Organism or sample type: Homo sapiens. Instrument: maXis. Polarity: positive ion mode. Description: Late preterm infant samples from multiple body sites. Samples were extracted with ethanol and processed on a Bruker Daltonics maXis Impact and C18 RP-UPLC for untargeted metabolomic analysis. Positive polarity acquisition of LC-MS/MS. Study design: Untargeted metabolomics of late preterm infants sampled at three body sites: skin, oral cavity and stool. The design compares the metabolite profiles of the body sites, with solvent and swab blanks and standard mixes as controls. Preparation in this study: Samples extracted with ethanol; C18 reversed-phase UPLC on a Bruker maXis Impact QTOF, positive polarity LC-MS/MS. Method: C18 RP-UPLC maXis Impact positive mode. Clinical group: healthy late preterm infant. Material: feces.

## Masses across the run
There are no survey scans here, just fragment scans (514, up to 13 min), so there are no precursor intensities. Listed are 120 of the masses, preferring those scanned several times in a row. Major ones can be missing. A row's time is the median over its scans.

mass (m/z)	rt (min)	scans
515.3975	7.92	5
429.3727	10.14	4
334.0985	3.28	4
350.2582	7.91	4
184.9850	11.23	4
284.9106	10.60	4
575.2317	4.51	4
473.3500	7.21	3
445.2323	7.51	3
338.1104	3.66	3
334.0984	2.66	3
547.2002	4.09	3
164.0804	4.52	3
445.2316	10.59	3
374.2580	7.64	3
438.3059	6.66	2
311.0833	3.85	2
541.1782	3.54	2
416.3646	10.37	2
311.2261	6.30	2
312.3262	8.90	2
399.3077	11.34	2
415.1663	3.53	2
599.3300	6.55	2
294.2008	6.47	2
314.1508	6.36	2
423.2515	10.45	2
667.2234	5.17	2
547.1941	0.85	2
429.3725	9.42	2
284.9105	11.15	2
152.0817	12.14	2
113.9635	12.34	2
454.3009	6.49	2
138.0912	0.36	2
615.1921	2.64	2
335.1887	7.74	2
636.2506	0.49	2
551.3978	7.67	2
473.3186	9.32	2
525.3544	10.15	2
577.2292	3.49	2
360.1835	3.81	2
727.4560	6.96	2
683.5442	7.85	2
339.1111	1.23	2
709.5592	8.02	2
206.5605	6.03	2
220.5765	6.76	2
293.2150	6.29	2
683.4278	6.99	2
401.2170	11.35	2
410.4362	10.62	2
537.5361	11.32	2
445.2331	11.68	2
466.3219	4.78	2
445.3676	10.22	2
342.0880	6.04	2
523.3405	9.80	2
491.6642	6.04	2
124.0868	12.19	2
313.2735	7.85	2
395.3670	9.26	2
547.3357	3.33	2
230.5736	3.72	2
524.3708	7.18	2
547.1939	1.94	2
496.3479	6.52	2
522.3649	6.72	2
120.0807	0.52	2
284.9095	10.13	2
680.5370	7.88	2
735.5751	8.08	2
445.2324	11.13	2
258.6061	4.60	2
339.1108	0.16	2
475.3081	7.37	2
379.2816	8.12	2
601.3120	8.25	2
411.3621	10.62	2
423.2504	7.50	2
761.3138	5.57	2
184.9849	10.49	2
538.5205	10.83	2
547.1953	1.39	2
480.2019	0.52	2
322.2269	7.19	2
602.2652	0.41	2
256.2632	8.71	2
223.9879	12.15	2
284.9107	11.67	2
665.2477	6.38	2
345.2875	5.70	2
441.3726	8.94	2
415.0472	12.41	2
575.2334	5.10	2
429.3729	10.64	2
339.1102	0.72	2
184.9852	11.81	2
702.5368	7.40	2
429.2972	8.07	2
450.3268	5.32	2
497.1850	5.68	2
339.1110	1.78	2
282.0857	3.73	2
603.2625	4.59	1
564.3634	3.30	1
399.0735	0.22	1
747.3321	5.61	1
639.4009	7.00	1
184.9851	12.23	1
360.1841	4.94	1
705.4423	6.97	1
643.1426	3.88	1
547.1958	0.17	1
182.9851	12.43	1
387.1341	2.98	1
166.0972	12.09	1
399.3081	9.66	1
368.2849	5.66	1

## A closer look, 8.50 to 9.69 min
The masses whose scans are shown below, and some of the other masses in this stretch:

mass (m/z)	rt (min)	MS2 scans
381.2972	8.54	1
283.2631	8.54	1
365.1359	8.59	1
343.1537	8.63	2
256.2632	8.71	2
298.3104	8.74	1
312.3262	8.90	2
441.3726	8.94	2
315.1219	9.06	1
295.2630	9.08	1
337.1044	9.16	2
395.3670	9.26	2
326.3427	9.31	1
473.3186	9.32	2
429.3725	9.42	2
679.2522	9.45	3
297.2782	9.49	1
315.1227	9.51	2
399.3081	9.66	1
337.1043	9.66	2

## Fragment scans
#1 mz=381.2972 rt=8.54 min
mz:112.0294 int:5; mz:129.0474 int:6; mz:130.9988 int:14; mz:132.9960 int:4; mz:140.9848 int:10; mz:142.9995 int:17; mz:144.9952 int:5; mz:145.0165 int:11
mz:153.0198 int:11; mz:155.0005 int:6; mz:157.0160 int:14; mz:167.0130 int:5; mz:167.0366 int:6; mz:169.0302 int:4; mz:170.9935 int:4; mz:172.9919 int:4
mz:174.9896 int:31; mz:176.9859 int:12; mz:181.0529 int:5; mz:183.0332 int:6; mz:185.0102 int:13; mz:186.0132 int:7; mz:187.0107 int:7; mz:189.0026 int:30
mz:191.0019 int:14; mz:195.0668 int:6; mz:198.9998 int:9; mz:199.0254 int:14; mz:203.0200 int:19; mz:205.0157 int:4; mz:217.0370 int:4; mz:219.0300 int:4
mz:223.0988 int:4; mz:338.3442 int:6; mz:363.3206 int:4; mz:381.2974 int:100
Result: Composition C21H42NaO4+; not identified further. Another ion of the same compound would help confirm this. Much of the strong signal is not assigned to this ion.

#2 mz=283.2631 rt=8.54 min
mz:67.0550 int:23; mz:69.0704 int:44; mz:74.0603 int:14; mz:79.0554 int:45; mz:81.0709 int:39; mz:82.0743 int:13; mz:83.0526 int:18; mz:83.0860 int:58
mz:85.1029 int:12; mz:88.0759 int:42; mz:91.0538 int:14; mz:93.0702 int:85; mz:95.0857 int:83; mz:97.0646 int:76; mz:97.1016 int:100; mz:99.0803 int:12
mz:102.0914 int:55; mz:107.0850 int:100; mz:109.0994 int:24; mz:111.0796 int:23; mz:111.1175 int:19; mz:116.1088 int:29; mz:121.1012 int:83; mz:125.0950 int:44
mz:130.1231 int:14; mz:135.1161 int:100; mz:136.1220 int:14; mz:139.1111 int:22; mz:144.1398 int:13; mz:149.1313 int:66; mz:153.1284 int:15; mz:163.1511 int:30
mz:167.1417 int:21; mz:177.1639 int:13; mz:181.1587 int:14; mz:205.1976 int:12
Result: Ion C18H35O2+, likely [M+H]+ of C18H34O2; structure open. (p = 0.83).
Assigned peaks: m/z 67.0550 C5H7+; m/z 69.0704 C5H9+; m/z 79.0554 C6H7+; m/z 81.0709 C6H9+; m/z 83.0860 C6H11+; m/z 91.0538 C7H7+; m/z 93.0702 C7H9+; m/z 95.0857 C7H11+; m/z 97.0646 C6H9O+; m/z 97.1016 C7H13+; m/z 99.0803 C6H11O+; m/z 107.0850 C8H11+; m/z 111.0796 C7H11O+; m/z 111.1175 C8H15+; m/z 121.1012 C9H13+; m/z 125.0950 C8H13O+; m/z 135.1161 C10H15+; m/z 139.1111 C9H15O+; m/z 149.1313 C11H17+; m/z 153.1284 C10H17O+; m/z 181.1587 C12H21O+

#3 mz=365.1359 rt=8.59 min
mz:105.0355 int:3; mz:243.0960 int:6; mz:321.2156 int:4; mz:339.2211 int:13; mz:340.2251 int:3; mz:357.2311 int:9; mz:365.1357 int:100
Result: Best ion formula, uncertain: C20H22NaO5+. A better scan would help confirm this.

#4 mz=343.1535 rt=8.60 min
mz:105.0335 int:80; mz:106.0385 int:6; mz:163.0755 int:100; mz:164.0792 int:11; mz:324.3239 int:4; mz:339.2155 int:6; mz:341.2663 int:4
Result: Tentatively Di(propylene glycol) dibenzoate, CC(COCC(C)OC(=O)c1ccccc1)OC(=O)c1ccccc1 (C20H22O5, [M+H]+). (p = 0.61). Likely class: Benzene and substituted derivatives.
Assigned peaks: m/z 105.0335 C7H5O+; m/z 163.0755 C10H11O2+
Ranked candidates for C20H22O5 [M+H]+: 0.61 Di(propylene glycol) dibenzoate, CC(COCC(C)OC(=O)c1ccccc1)OC(=O)c1ccccc1; 0.11 2-(2-benzoyloxypropoxy)propyl benzoate, CC(COC(=O)c1ccccc1)OCC(C)OC(=O)c1ccccc1; 0.10 3-(3-benzoyloxypropoxy)propyl benzoate, O=C(OCCCOCCCOC(=O)c1ccccc1)c1ccccc1; 0.09 2-(1-benzoyloxypropan-2-yloxy)propyl benzoate, CC(COC(=O)c1ccccc1)OC(C)COC(=O)c1ccccc1; 0.09 other

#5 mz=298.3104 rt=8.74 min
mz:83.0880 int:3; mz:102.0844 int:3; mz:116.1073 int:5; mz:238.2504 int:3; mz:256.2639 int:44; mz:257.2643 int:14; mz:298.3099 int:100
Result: Ion C19H40NO+, likely [M+H]+ of C19H39NO; structure open. (p = 0.92). Likely class: Fatty Acyls. A better scan would help confirm this.
Assigned peaks: m/z 116.1073 C6H14NO+; m/z 256.2639 C16H34NO+ loss of C3H6; m/z 298.3099 C19H40NO+ precursor
Ranked candidates for C19H39NO [M+H]+: 0.10 Hexadecanoic acid propylamide, CCCCCCCCCCCCCCCC(=O)NCCC; 0.90 other

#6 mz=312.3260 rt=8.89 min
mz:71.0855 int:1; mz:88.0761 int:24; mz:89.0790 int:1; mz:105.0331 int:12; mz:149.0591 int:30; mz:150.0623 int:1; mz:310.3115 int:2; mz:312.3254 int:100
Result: Ion C20H42NO+, likely [M+H]+ of C20H41NO; structure open.

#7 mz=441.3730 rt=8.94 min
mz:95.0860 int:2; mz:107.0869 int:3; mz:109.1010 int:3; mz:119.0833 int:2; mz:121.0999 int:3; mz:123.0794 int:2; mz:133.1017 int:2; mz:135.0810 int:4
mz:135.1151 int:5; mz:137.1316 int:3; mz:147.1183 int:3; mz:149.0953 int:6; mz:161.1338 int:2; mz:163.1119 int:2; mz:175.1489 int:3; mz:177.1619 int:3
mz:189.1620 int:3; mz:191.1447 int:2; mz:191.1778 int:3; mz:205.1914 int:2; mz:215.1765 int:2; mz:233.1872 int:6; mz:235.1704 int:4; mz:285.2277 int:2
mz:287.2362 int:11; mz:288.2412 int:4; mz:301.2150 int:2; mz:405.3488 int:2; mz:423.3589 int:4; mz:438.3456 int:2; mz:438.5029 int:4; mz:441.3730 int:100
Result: Ion C30H49O2+, likely [M+H]+ of C30H48O2; structure open. (p = 0.91). Likely class: Prenol lipids. A better scan would help confirm this.
Assigned peaks: m/z 95.0860 C7H11+; m/z 107.0869 C8H11+; m/z 109.1010 C8H13+; m/z 123.0794 C8H11O+; m/z 133.1017 C10H13+; m/z 135.0810 C9H11O+; m/z 137.1316 C10H17+; m/z 147.1183 C11H15+; m/z 149.0953 C10H13O+; m/z 161.1338 C12H17+; m/z 163.1119 C11H15O+; m/z 175.1489 C13H19+; m/z 191.1447 C13H19O+; m/z 235.1704 C15H23O2+; m/z 287.2362 C20H31O+; m/z 301.2150 C20H29O2+; m/z 405.3488 C30H45+ loss of 2 H2O; m/z 441.3730 C30H49O2+ precursor
Ranked candidates for C30H48O2 [M+H]+: 0.26 11-oxo-alpha-amyrin, CC1CCC2(C)CCC3(C)C(=CC(=O)C4C5(C)CCC(O)C(C)(C)C5CCC43C)C2C1C; 0.18 11-oxo-beta-amyrin, CC1(C)CCC2(C)CCC3(C)C(=CC(=O)C4C5(C)CCC(O)C(C)(C)C5CCC43C)C2C1; 0.56 other

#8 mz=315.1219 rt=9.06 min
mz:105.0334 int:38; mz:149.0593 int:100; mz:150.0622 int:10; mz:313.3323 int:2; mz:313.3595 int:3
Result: [M+H]+ of C18H18O5; probably Diethylene glycol dibenzoate, O=C(OCCOCCOC(=O)c1ccccc1)c1ccccc1 or a near isomer. (p = 0.89).
Assigned peaks: m/z 105.0334 C7H5O+; m/z 149.0593 C9H9O2+
Ranked candidates for C18H18O5 [M+H]+: 0.42 Diethylene glycol dibenzoate, O=C(OCCOCCOC(=O)c1ccccc1)c1ccccc1; 0.58 other

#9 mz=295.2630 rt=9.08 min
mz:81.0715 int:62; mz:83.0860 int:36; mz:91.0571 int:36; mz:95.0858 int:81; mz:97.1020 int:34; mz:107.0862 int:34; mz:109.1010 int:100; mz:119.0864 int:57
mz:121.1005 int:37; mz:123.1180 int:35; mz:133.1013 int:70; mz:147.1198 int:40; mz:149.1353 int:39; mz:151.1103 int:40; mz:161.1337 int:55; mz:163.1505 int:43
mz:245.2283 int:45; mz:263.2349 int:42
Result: Best ion formula, uncertain: C19H35O2+. (p = 0.90).
Assigned peaks: m/z 83.0860 C6H11+; m/z 95.0858 C7H11+; m/z 97.1020 C7H13+; m/z 107.0862 C8H11+; m/z 109.1010 C8H13+; m/z 119.0864 C9H11+; m/z 121.1005 C9H13+; m/z 123.1180 C9H15+; m/z 133.1013 C10H13+; m/z 161.1337 C12H17+; m/z 245.2283 C18H29+

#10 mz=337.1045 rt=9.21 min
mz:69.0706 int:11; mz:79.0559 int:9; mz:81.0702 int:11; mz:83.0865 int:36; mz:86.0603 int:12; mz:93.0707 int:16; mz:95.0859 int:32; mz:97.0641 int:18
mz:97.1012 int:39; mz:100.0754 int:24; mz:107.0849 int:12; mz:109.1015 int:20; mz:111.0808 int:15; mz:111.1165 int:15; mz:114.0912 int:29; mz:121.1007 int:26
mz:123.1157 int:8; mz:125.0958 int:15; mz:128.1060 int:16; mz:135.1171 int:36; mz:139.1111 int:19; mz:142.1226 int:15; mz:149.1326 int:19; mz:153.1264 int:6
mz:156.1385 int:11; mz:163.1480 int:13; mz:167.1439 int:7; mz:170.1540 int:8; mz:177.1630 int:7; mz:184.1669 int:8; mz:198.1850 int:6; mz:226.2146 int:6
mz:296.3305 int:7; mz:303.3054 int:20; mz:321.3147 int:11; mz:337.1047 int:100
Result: Best ion formula, uncertain: C18H18NaO5+. A better scan would help confirm this.

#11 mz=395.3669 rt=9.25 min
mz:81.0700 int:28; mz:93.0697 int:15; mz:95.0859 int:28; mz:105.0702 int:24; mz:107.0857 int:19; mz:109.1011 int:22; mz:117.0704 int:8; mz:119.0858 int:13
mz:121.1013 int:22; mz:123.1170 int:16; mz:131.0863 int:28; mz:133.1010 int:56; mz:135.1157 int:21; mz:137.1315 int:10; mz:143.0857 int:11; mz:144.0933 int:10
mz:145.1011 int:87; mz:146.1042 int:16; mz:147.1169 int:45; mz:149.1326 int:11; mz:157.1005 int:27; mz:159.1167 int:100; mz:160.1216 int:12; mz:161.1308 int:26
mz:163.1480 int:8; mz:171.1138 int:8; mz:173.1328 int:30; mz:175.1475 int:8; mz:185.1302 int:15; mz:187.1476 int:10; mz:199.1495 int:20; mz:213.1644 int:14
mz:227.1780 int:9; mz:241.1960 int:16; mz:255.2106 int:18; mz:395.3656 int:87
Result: Best ion formula, uncertain: C29H47+. (p = 0.88). Likely class: Steroids and steroid derivatives.
Assigned peaks: m/z 81.0700 C6H9+; m/z 93.0697 C7H9+; m/z 95.0859 C7H11+; m/z 105.0702 C8H9+; m/z 107.0857 C8H11+; m/z 109.1011 C8H13+; m/z 117.0704 C9H9+; m/z 119.0858 C9H11+; m/z 121.1013 C9H13+; m/z 123.1170 C9H15+; m/z 131.0863 C10H11+; m/z 133.1010 C10H13+; m/z 135.1157 C10H15+; m/z 137.1315 C10H17+; m/z 143.0857 C11H11+; m/z 145.1011 C11H13+; m/z 147.1169 C11H15+; m/z 149.1326 C11H17+; m/z 157.1005 C12H13+; m/z 159.1167 C12H15+; m/z 163.1480 C12H19+; m/z 173.1328 C13H17+; m/z 175.1475 C13H19+; m/z 187.1476 C14H19+; m/z 199.1495 C15H19+; m/z 213.1644 C16H21+; m/z 227.1780 C17H23+; m/z 241.1960 C18H25+; m/z 255.2106 C19H27+; m/z 395.3656 C29H47+ precursor
Ranked candidates: 0.19 Ikshusterol, CCC(CCC(C)C1CCC2C3C(O)C=C4CC(O)CCC4(C)C3CCC12C)C(C)C as [M+H-2H2O]+; 0.04 Stigmast-4-ene-3,6-diol, CCC(CCC(C)C1CCC2C3CC(O)C4=CC(O)CCC4(C)C3CCC12C)C(C)C as [M+H-2H2O]+; 0.04 CCC(CCC(C)C1CCC2C3C=CC4=CC=CCC4(C)C3CCC12C)C(C)C as [M+H]+; 0.73 other

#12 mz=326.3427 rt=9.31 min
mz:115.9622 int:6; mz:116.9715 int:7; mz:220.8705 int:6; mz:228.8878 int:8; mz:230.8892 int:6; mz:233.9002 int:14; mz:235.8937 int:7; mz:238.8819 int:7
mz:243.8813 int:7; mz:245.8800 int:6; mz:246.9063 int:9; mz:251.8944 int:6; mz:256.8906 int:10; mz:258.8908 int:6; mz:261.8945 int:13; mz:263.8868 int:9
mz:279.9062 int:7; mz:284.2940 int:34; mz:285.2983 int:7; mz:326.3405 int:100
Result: Composition C21H44NO+; not identified further. A better scan would help confirm this.

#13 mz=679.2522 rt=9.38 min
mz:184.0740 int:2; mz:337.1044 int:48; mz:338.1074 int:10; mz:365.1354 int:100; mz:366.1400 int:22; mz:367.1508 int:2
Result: Formula candidates: C40H39O10+, score 0.14.

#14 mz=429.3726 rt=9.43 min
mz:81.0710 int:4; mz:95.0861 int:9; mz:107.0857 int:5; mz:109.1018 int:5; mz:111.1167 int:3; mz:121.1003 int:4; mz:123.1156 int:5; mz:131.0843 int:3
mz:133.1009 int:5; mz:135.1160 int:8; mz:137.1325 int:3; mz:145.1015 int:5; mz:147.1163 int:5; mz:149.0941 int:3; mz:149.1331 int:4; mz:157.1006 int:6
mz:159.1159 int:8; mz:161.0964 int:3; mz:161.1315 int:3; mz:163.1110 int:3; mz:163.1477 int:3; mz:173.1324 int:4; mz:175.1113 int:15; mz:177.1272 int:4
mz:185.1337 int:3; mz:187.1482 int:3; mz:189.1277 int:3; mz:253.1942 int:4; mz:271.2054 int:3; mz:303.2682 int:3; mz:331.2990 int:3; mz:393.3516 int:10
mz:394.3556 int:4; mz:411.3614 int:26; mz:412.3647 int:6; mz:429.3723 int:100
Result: Tentatively CCC(CCC(C)C1CCC2C3C(=O)C=C4CC(O)CCC4(C)C3CCC12C)C(C)C or a related isomer (C29H48O2, [M+H]+). (p = 0.51). Likely class: Steroids and steroid derivatives.
Assigned peaks: m/z 81.0710 C6H9+; m/z 95.0861 C7H11+; m/z 107.0857 C8H11+; m/z 109.1018 C8H13+; m/z 111.1167 C8H15+; m/z 121.1003 C9H13+; m/z 131.0843 C10H11+; m/z 133.1009 C10H13+; m/z 135.1160 C10H15+; m/z 137.1325 C10H17+; m/z 145.1015 C11H13+; m/z 147.1163 C11H15+; m/z 149.1331 C11H17+; m/z 157.1006 C12H13+; m/z 159.1159 C12H15+; m/z 161.0964 C11H13O+; m/z 161.1315 C12H17+; m/z 163.1110 C11H15O+; m/z 163.1477 C12H19+; m/z 173.1324 C13H17+; m/z 175.1113 C12H15O+; m/z 177.1272 C12H17O+; m/z 185.1337 C14H17+; m/z 187.1482 C14H19+; m/z 189.1277 C13H17O+; m/z 271.2054 C19H27O+; m/z 303.2682 C21H35O+; m/z 331.2990 C23H39O+ loss of C6H10O; m/z 393.3516 C29H45+ loss of 2 H2O; m/z 411.3614 C29H47O+ loss of H2O; m/z 429.3723 C29H49O2+ precursor
Ranked candidates for C29H48O2 [M+H]+: 0.24 CCC(CCC(C)C1CCC2C3C(=O)C=C4CC(O)CCC4(C)C3CCC12C)C(C)C; 0.10 6alpha-hydroxystigmast-4-en-3-one, CCC(CCC(C)C1CCC2C3CC(O)C4=CC(=O)CCC4(C)C3CCC12C)C(C)C; 0.05 CCC(CCC(C)C1CCC2C3C(C=O)=C4CC(O)CCC4(C)C3CCC12C)C(C)C; 0.61 other

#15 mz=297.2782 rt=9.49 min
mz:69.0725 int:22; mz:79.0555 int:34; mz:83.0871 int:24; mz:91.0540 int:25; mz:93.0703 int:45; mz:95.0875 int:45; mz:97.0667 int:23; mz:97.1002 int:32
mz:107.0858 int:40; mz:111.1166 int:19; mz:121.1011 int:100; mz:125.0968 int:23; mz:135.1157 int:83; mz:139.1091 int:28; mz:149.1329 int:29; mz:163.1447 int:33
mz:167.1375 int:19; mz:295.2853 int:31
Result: A weak lead: FA 18:1 methyl ester, C19H36O2, [M+H]+. A better scan would help confirm this. (p = 0.65).
Assigned peaks: m/z 79.0555 C6H7+; m/z 91.0540 C7H7+; m/z 93.0703 C7H9+; m/z 97.1002 C7H13+; m/z 107.0858 C8H11+; m/z 111.1166 C8H15+; m/z 121.1011 C9H13+; m/z 125.0968 C8H13O+; m/z 135.1157 C10H15+; m/z 149.1329 C11H17+

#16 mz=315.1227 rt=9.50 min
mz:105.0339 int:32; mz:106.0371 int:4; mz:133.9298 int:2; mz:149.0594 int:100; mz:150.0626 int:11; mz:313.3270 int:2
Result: [M+H]+ of C18H18O5; probably Diethylene glycol dibenzoate, O=C(OCCOCCOC(=O)c1ccccc1)c1ccccc1 or a near isomer. (p = 0.89).
Assigned peaks: m/z 105.0339 C7H5O+; m/z 149.0594 C9H9O2+
Ranked candidates for C18H18O5 [M+H]+: 0.42 Diethylene glycol dibenzoate, O=C(OCCOCCOC(=O)c1ccccc1)c1ccccc1; 0.58 other

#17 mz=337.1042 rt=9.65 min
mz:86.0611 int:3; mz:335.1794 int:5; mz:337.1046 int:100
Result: Best ion formula, uncertain: C18H18NaO5+. A better scan would help confirm this.

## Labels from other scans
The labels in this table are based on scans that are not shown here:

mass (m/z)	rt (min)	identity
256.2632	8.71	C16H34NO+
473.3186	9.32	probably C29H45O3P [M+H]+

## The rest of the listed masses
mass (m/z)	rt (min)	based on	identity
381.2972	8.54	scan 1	probably C21H42NaO4+ (the spectrum may be mixed)
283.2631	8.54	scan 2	probably C18H34O2 [M+H]+
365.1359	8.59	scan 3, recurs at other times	tentatively C20H22NaO5+ (perhaps background, or a peak's tail)
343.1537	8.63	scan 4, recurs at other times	tentatively Di(propylene glycol) dibenzoate, C20H22O5 [M+H]+, usually a lab contaminant (perhaps background, or a peak's tail)
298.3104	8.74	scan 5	probably C19H39NO [M+H]+
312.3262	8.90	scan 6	probably C20H41NO [M+H]+
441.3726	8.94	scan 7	probably C30H48O2 [M+H]+
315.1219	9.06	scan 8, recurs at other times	likely Diethylene glycol dibenzoate or an isomer, C18H18O5 [M+H]+, usually a lab contaminant (perhaps background, or a peak's tail)
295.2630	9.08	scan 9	tentatively C19H35O2+
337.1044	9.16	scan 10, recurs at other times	tentatively C18H18NaO5+ (perhaps background, or a peak's tail)
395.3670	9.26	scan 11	tentatively C29H47+
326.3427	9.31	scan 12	probably C21H44NO+
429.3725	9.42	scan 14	tentatively CCC(CCC(C)C1CCC2C3C(=O)C=C4CC(O)CCC4(C)C3CCC12C)C(C)C or an isomer, C29H48O2 [M+H]+
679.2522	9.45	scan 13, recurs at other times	unlabelled (perhaps background, or a peak's tail)
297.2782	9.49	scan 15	tentatively FA 18:1 methyl ester, C19H36O2 [M+H]+
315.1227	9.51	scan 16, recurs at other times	likely Diethylene glycol dibenzoate or an isomer, C18H18O5 [M+H]+, usually a lab contaminant (perhaps background, or a peak's tail)
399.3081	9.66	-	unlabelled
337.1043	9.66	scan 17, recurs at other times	tentatively C18H18NaO5+ (perhaps background, or a peak's tail)